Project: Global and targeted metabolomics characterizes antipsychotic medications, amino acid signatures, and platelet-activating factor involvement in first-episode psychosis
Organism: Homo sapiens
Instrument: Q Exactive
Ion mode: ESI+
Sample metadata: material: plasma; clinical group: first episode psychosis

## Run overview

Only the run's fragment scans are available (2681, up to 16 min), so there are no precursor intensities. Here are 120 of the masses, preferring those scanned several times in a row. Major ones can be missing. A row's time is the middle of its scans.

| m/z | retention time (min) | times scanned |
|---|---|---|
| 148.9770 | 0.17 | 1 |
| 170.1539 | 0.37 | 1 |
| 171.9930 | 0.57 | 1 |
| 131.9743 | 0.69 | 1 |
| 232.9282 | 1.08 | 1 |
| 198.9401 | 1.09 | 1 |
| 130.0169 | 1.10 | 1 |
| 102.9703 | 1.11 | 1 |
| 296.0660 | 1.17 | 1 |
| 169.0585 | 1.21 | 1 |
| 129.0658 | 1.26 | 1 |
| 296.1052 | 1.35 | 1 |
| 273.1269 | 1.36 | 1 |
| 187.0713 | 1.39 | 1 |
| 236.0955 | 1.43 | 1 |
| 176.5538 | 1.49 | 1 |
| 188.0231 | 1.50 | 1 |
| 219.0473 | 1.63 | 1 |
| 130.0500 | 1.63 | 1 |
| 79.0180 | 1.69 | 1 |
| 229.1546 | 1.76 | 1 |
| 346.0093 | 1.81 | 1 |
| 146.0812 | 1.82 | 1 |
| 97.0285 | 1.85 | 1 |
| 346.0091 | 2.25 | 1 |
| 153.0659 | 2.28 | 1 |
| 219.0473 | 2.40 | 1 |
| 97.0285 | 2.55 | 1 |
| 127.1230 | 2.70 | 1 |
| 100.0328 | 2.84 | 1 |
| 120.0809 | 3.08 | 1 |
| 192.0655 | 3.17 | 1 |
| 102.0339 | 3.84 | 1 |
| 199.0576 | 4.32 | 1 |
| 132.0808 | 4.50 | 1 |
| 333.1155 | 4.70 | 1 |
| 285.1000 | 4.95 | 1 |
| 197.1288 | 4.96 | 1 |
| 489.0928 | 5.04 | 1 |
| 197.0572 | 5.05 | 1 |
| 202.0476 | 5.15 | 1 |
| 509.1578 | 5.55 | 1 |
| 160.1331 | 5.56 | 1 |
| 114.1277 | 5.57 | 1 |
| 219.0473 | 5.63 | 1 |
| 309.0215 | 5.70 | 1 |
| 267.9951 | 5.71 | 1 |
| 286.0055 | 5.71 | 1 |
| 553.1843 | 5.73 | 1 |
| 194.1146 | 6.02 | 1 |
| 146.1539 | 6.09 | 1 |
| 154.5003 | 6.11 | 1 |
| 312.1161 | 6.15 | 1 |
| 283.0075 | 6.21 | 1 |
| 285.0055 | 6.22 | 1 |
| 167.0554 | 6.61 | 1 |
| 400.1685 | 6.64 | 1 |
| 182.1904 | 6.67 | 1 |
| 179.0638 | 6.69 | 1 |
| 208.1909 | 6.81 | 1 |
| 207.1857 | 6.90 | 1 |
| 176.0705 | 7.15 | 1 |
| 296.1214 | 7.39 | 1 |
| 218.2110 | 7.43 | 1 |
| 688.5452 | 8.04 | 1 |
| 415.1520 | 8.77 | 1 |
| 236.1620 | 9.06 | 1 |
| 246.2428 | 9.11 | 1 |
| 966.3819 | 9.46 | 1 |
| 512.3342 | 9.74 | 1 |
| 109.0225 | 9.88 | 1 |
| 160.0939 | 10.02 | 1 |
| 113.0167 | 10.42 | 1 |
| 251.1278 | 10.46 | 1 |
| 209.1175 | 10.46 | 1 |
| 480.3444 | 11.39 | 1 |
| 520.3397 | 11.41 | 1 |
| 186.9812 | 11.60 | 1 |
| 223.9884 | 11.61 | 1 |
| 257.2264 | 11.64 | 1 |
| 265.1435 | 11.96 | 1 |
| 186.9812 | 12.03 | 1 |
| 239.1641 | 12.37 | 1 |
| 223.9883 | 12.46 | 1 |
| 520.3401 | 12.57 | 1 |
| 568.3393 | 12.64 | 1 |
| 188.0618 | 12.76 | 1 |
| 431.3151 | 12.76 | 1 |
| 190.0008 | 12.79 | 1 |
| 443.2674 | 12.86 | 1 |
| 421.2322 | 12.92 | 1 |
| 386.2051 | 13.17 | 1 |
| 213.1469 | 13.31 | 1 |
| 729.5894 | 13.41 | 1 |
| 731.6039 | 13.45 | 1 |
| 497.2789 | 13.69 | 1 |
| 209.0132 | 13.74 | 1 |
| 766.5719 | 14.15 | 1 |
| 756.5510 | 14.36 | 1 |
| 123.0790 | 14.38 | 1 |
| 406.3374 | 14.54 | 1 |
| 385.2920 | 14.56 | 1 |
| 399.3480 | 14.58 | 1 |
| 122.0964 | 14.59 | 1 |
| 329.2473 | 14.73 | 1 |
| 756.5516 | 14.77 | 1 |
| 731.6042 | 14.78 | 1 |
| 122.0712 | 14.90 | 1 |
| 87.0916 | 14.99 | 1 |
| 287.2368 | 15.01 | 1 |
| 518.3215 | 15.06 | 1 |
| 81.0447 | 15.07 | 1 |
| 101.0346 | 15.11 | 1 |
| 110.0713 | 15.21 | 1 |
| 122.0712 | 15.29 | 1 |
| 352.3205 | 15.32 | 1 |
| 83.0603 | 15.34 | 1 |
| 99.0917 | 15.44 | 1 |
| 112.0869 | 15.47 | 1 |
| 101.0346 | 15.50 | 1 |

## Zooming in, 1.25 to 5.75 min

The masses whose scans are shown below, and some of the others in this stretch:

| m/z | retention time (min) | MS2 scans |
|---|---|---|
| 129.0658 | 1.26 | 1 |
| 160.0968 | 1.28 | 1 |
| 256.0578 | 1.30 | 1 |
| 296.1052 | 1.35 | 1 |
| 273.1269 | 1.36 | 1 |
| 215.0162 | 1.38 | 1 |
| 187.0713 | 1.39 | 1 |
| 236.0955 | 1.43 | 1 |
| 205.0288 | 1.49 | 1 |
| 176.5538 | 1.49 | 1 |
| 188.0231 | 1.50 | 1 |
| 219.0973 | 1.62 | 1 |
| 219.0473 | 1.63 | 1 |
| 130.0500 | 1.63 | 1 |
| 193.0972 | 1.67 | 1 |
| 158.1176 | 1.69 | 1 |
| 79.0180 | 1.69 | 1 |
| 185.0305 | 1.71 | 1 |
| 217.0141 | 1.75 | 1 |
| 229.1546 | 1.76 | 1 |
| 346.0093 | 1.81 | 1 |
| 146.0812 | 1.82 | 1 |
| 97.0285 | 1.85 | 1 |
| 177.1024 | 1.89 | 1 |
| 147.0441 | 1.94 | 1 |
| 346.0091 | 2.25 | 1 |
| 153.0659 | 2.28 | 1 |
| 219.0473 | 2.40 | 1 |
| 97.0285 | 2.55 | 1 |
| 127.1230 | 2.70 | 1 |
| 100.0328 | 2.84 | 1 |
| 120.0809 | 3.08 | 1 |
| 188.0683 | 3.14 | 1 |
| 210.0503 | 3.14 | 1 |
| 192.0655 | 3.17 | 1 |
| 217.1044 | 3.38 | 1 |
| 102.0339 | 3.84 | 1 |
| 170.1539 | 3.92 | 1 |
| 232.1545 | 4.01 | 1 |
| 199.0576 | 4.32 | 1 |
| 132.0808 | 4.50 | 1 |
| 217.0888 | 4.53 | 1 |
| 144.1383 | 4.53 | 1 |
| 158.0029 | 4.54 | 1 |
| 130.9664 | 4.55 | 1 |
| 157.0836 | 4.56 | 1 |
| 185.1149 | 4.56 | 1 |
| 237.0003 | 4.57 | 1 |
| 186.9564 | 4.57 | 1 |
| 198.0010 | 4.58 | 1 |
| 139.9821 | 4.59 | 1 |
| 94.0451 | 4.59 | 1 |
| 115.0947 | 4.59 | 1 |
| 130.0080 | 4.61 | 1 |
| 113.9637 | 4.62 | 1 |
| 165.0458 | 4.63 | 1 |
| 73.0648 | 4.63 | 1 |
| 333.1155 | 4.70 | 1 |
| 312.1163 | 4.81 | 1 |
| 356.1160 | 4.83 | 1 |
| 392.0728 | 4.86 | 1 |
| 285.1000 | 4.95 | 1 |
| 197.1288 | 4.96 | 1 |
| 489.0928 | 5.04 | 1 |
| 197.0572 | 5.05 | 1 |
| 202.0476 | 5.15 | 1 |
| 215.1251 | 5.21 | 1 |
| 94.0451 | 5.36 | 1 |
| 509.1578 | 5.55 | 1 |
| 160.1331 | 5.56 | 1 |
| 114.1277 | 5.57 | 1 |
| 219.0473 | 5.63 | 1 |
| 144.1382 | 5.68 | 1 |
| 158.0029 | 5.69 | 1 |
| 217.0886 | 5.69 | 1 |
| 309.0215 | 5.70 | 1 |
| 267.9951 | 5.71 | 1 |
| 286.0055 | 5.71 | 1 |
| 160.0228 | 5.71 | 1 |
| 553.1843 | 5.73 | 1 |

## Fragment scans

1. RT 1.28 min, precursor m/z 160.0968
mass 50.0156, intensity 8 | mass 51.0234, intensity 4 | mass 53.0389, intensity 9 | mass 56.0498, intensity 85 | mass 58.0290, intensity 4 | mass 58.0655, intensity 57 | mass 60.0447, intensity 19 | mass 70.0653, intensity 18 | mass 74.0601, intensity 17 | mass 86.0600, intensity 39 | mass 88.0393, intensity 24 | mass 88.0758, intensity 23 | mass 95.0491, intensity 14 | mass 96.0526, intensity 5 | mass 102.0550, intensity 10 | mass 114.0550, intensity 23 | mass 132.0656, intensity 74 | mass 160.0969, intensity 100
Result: Composition C7H14NO3+; not identified further.

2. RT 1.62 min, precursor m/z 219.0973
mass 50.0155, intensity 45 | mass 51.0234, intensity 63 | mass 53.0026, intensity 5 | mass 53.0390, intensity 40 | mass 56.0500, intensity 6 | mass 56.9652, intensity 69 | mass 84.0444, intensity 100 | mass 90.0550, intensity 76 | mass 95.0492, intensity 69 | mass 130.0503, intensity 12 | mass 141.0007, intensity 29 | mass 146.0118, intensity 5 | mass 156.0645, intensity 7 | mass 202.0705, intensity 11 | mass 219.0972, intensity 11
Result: Likely formula C8H14N2O5 ([M+H]+, ion C8H15N2O5+).
Chance of each structure for C8H14N2O5 [M+H]+: CC(NC(=O)CCC(N)C(=O)O)C(=O)O, p=29% | other, p=71%

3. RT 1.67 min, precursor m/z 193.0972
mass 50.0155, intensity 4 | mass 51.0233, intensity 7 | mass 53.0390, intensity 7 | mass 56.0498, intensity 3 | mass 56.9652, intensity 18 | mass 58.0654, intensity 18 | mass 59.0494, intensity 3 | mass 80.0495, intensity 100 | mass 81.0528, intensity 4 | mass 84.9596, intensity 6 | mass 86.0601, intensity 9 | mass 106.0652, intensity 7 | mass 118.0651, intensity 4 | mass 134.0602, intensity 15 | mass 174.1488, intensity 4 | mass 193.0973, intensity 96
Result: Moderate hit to 3-Hydroxycotinine, CN1C(=O)C(O)CC1c1cccnc1; C10H12N2O2 as [M+H]+. The formula is firmer than the structure. (Organoheterocyclic compounds / Pyridines and derivatives)

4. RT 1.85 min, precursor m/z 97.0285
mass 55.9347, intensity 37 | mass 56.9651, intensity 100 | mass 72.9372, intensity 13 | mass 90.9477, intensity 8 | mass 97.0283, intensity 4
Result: Likely inorganic or metal-containing ion.

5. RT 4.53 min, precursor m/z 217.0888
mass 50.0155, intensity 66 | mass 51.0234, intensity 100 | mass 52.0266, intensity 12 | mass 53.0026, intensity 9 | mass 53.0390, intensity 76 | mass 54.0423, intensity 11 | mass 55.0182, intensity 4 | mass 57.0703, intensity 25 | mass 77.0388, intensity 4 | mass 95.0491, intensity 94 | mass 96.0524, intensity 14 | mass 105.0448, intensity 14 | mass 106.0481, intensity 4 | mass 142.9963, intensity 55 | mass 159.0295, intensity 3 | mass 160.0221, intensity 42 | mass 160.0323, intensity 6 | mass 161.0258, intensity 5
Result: Fragments with one fitting formula: 95.0491 C6H7O+, 57.0703 C4H9+, 53.0390 C4H5+, 51.0234 C4H3+. Ranked ion formulas (unconfirmed): C10H17O3S+, score 0.23.

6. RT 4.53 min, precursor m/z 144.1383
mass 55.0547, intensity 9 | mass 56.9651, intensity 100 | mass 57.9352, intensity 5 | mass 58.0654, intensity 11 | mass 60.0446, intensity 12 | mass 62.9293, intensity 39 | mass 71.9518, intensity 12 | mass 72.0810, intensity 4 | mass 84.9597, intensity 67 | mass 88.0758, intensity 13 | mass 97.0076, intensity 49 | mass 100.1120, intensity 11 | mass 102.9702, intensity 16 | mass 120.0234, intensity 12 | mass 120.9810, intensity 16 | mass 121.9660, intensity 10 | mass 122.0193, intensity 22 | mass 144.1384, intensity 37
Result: Precursor loses C4H8 to 88.0758. Composition C8H18NO+; not identified further. A better scan would help confirm this. Much of the strong signal is not assigned to this ion.

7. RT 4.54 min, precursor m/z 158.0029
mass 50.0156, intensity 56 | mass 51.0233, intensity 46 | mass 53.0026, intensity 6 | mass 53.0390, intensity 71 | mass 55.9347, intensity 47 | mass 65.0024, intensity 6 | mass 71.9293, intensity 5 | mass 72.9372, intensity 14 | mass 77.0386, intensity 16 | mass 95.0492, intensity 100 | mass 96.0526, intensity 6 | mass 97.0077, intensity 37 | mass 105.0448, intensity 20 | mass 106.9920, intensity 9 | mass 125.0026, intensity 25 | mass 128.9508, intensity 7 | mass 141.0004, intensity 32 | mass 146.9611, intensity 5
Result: No confident match or formula.

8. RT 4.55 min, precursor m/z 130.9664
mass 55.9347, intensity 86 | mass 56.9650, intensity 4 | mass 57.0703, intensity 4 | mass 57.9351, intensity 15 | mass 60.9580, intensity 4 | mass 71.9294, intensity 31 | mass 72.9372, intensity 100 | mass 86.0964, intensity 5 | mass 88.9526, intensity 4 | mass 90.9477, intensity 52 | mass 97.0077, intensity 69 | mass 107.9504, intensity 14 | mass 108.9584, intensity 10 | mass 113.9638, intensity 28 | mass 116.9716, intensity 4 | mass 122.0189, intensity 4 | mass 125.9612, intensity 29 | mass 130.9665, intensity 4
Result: Likely inorganic or metal-containing ion.

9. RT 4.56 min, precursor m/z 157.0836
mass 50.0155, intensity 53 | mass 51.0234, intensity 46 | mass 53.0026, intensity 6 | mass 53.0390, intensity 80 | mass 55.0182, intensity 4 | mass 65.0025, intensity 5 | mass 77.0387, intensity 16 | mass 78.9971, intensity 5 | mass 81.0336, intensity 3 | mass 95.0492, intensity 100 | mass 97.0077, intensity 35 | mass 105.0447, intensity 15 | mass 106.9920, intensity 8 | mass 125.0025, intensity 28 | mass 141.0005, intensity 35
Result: Ion formula probably C6H14NaO3+. The call may need more than this one scan.

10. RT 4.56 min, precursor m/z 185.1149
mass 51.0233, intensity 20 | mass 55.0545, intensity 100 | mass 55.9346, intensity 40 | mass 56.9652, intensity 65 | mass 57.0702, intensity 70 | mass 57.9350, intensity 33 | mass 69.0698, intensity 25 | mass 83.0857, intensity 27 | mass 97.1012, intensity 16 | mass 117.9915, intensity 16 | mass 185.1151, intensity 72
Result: Fragments with one fitting formula: 57.0702 C4H9+.

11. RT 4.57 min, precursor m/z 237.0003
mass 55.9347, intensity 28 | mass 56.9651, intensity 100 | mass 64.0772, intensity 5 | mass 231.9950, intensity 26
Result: Likely inorganic or metal-containing ion.

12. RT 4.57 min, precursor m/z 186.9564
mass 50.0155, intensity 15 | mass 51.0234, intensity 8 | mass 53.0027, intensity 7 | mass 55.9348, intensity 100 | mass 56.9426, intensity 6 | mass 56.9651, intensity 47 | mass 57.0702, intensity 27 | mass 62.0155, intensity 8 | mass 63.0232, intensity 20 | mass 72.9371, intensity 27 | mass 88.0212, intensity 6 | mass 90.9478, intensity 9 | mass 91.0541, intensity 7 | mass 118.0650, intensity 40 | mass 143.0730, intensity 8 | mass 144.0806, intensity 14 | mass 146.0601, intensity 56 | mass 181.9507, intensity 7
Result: Likely inorganic or metal-containing ion. A better scan would help confirm this.

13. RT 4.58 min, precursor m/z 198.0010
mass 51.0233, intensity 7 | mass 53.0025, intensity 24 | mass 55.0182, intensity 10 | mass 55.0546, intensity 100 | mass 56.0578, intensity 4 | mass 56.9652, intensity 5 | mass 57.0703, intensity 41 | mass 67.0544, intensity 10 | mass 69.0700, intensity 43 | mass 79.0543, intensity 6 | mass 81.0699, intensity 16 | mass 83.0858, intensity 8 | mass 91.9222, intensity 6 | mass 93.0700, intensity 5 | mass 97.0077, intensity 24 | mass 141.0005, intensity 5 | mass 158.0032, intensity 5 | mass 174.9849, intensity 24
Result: No confident match or formula.

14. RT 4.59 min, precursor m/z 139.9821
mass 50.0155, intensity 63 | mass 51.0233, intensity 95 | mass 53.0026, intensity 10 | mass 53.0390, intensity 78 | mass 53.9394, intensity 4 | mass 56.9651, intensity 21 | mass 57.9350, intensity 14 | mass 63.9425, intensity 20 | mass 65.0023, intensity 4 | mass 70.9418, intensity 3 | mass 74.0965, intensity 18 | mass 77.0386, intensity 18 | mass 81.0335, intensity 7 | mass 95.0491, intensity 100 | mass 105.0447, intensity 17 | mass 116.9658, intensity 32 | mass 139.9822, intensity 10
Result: No confident match or formula.

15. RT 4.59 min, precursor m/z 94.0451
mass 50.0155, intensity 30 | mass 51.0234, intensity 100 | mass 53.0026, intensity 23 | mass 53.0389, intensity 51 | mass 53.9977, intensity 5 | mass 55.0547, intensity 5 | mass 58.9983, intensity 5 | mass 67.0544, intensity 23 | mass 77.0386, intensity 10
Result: No confident match or formula.

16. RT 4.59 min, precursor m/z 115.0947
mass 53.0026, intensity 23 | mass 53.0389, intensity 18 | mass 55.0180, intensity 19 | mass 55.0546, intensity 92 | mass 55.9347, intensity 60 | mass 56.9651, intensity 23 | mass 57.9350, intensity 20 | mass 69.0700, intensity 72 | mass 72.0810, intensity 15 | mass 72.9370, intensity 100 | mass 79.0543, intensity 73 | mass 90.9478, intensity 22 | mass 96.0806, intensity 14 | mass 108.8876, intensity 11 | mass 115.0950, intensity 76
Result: Composition C6H12NO+; not identified further. What was isolated is the M+1 isotope of that ion.

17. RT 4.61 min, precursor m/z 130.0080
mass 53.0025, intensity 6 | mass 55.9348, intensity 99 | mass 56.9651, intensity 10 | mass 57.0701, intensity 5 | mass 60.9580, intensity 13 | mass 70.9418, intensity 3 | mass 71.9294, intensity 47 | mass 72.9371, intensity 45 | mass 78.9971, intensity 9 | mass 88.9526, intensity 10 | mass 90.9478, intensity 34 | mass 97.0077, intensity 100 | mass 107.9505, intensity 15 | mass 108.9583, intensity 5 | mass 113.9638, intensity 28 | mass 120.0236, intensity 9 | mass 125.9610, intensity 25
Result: Likely inorganic or metal-containing ion.

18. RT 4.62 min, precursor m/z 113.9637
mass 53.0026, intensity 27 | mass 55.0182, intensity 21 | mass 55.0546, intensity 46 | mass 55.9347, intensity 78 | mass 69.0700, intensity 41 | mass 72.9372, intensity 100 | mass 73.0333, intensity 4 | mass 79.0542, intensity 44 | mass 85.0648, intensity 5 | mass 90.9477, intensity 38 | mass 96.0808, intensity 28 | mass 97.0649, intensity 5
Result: Probably not a sample metabolite as such: iron adduct ion, FeC2H4NO+.

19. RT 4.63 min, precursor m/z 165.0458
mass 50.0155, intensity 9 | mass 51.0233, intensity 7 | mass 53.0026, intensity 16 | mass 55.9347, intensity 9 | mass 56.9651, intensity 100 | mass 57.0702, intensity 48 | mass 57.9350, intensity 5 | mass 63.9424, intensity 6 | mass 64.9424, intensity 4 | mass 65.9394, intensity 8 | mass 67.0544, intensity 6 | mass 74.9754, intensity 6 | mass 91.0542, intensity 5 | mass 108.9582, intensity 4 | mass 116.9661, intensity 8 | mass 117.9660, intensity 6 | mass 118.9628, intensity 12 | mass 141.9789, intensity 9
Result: Fragments with one fitting formula: 51.0233 C4H3+.

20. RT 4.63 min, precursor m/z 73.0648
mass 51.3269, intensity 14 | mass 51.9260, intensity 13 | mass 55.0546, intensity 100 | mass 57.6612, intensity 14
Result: Precursor loses H2O to 55.0546. Composition C4H9O+; not identified further.
Chance of each structure for C4H8O [M+H]+: 2-methylpropanal, CC(C)C=O, p=14% | Butanone, CCC(C)=O, p=8% | Butanal, CCCC=O, p=4% | other, p=74%

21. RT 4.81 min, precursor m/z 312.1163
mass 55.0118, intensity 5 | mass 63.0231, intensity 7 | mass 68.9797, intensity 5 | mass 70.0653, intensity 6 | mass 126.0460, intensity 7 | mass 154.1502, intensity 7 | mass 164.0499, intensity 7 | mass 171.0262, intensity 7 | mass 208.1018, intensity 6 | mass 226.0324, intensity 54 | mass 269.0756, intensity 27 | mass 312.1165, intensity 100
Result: Composition C17H18N3OS+; not identified further. Likely class: Benzothiazepines.

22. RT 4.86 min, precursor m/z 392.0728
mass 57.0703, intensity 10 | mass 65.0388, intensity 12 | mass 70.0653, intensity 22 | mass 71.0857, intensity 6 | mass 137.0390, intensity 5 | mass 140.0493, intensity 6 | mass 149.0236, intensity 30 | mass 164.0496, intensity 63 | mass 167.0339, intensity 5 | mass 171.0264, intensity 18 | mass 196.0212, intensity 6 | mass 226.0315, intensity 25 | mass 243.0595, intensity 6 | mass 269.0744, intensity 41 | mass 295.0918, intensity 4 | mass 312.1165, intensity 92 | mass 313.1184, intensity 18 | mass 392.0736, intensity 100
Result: Likely formula C17H17N3O4S2 ([M+H]+, ion C17H18N3O4S2+). Likely class: Benzothiazepines.
Chance of each structure for C17H17N3O4S2 [M+H]+: O=S(=O)(O)Oc1ccc2c(c1)Sc1ccccc1C(N1CCNCC1)=N2 (in silico), p=19% | other, p=81%

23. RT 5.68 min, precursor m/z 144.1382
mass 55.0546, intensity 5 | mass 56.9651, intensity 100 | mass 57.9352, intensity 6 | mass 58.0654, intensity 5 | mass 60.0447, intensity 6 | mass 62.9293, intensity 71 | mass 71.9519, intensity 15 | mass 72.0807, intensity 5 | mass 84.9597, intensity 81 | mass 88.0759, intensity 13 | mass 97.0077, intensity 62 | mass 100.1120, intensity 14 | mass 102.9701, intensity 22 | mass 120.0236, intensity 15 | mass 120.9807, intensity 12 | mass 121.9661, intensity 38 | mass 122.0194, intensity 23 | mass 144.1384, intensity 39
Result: Precursor loses C4H8 to 88.0759. Likely formula C8H17NO ([M+H]+, ion C8H18NO+). Much of the strong signal is not assigned to this ion.

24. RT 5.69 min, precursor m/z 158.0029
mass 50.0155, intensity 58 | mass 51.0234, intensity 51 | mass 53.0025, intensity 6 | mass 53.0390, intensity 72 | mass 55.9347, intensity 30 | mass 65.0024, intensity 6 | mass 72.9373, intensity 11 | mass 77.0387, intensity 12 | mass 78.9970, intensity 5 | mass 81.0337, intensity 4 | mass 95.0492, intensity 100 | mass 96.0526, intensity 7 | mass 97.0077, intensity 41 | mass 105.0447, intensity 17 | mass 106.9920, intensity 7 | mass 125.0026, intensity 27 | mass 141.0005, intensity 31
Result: Not annotated.

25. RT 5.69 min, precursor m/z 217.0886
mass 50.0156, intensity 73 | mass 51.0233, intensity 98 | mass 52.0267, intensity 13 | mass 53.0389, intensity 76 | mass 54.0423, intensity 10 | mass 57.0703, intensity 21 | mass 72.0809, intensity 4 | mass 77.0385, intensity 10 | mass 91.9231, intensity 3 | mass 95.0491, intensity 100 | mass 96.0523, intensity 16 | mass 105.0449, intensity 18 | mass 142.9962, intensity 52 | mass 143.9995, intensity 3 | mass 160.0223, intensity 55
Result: Fragments with one fitting formula: 95.0491 C6H7O+, 57.0703 C4H9+, 53.0389 C4H5+, 51.0233 C4H3+. Ranked ion formulas (unconfirmed): C10H17O3S+, score 0.20.

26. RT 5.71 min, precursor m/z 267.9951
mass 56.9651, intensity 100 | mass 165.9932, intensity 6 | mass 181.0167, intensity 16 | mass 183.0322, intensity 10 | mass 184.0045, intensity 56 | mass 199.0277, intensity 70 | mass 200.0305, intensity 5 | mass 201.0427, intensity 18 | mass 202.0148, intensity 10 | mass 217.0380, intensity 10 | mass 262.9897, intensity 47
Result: Probably not a sample metabolite as such: calcium adduct ion, CaC9H10NO4S+.

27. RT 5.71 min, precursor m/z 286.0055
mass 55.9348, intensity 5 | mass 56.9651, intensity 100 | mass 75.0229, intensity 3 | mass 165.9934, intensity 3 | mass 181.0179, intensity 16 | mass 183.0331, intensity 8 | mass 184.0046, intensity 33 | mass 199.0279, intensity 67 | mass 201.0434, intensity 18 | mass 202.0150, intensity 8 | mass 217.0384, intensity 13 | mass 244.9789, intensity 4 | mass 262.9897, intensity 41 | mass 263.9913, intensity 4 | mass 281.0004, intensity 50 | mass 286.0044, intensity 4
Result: Probably not a sample metabolite as such: calcium adduct ion, CaC9H12NO5S+.

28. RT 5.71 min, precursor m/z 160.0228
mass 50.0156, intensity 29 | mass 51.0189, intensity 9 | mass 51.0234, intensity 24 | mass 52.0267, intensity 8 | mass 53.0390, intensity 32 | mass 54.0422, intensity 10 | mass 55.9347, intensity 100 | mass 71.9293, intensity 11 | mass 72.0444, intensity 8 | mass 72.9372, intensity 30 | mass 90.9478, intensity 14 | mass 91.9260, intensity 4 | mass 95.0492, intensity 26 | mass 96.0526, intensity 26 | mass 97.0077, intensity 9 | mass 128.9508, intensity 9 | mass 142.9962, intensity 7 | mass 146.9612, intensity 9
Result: Fragments with one fitting formula: 72.0444 C3H6NO+.

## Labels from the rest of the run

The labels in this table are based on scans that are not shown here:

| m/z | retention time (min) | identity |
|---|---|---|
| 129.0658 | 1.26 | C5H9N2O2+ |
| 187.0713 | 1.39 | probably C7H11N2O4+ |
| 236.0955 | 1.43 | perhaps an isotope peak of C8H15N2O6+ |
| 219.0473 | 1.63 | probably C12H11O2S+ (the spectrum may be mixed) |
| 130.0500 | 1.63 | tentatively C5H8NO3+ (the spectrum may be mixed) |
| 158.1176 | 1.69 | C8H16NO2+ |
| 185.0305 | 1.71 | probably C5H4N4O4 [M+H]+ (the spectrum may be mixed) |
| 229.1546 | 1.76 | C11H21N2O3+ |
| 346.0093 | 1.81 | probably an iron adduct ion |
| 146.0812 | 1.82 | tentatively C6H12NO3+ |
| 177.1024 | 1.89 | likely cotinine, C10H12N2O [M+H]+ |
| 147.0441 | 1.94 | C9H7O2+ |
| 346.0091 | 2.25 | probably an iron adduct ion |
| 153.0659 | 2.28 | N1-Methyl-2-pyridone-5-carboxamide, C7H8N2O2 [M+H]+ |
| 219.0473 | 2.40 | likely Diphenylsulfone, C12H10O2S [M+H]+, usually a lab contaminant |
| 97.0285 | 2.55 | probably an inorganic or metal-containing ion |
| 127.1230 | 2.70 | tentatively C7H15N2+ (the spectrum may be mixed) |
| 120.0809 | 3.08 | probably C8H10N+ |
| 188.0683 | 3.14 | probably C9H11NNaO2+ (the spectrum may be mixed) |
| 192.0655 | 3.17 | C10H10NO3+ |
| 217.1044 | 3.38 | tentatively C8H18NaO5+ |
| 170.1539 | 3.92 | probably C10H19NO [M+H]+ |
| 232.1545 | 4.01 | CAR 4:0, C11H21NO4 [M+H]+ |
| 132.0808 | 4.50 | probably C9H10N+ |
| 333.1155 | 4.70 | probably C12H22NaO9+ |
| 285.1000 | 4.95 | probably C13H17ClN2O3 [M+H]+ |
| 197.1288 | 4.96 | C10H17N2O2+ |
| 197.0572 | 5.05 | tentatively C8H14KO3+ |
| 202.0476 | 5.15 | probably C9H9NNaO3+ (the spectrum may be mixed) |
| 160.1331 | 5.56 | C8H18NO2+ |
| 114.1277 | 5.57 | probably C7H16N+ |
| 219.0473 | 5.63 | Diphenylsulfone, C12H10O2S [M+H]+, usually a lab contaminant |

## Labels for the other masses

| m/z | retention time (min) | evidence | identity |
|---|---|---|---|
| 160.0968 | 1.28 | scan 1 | C7H14NO3+ |
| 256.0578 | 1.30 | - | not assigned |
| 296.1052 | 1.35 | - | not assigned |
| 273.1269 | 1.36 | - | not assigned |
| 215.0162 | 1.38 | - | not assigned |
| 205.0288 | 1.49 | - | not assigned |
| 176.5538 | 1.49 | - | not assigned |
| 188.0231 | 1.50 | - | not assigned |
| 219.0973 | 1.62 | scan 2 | probably C8H14N2O5 [M+H]+ |
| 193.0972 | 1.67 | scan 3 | tentatively 3-Hydroxycotinine or an isomer, C10H12N2O2 [M+H]+ |
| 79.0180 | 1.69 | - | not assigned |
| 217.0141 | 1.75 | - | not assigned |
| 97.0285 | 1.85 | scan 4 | probably an inorganic or metal-containing ion |
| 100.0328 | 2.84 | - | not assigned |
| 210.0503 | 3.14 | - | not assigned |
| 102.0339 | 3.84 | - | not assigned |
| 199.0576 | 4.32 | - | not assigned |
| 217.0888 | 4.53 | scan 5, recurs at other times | not assigned (perhaps background, or a peak's tail) |
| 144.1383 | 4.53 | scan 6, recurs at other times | probably C8H18NO+ (the spectrum may be mixed) (perhaps background, or a peak's tail) |
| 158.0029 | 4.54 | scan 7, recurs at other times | not assigned (perhaps background, or a peak's tail) |
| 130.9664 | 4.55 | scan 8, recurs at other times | probably an inorganic or metal-containing ion (perhaps background, or a peak's tail) |
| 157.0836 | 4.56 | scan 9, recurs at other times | tentatively C6H14NaO3+ (perhaps background, or a peak's tail) |
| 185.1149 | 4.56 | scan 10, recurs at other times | not assigned (perhaps background, or a peak's tail) |
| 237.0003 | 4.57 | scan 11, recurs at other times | probably an inorganic or metal-containing ion (perhaps background, or a peak's tail) |
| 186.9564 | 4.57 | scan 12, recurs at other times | probably an inorganic or metal-containing ion (perhaps background, or a peak's tail) |
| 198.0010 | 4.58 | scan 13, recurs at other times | not assigned (perhaps background, or a peak's tail) |
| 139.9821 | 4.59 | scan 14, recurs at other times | not assigned (perhaps background, or a peak's tail) |
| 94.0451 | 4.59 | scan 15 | not assigned |
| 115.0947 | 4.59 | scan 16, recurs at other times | perhaps an isotope peak of C6H12NO+ (perhaps background, or a peak's tail) |
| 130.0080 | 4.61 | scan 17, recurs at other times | probably an inorganic or metal-containing ion (perhaps background, or a peak's tail) |
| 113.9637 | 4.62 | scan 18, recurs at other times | probably an iron adduct ion (perhaps background, or a peak's tail) |
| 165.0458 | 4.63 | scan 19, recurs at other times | not assigned (perhaps background, or a peak's tail) |
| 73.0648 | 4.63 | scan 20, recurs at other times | C4H9O+ (perhaps background, or a peak's tail) |
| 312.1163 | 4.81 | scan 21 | C17H18N3OS+ |
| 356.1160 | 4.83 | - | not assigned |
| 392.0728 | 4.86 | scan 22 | probably C17H17N3O4S2 [M+H]+ |
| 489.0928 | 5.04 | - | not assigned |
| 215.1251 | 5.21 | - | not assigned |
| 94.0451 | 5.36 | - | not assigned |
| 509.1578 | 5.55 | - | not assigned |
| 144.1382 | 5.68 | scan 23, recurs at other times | probably C8H17NO [M+H]+ (the spectrum may be mixed) (perhaps background, or a peak's tail) |
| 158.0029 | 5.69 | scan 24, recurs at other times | not assigned (perhaps background, or a peak's tail) |
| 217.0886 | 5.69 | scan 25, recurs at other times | not assigned (perhaps background, or a peak's tail) |
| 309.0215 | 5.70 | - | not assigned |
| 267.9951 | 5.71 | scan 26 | probably a calcium adduct ion |
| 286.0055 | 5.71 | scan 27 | probably a calcium adduct ion |
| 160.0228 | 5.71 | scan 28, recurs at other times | not assigned (perhaps background, or a peak's tail) |
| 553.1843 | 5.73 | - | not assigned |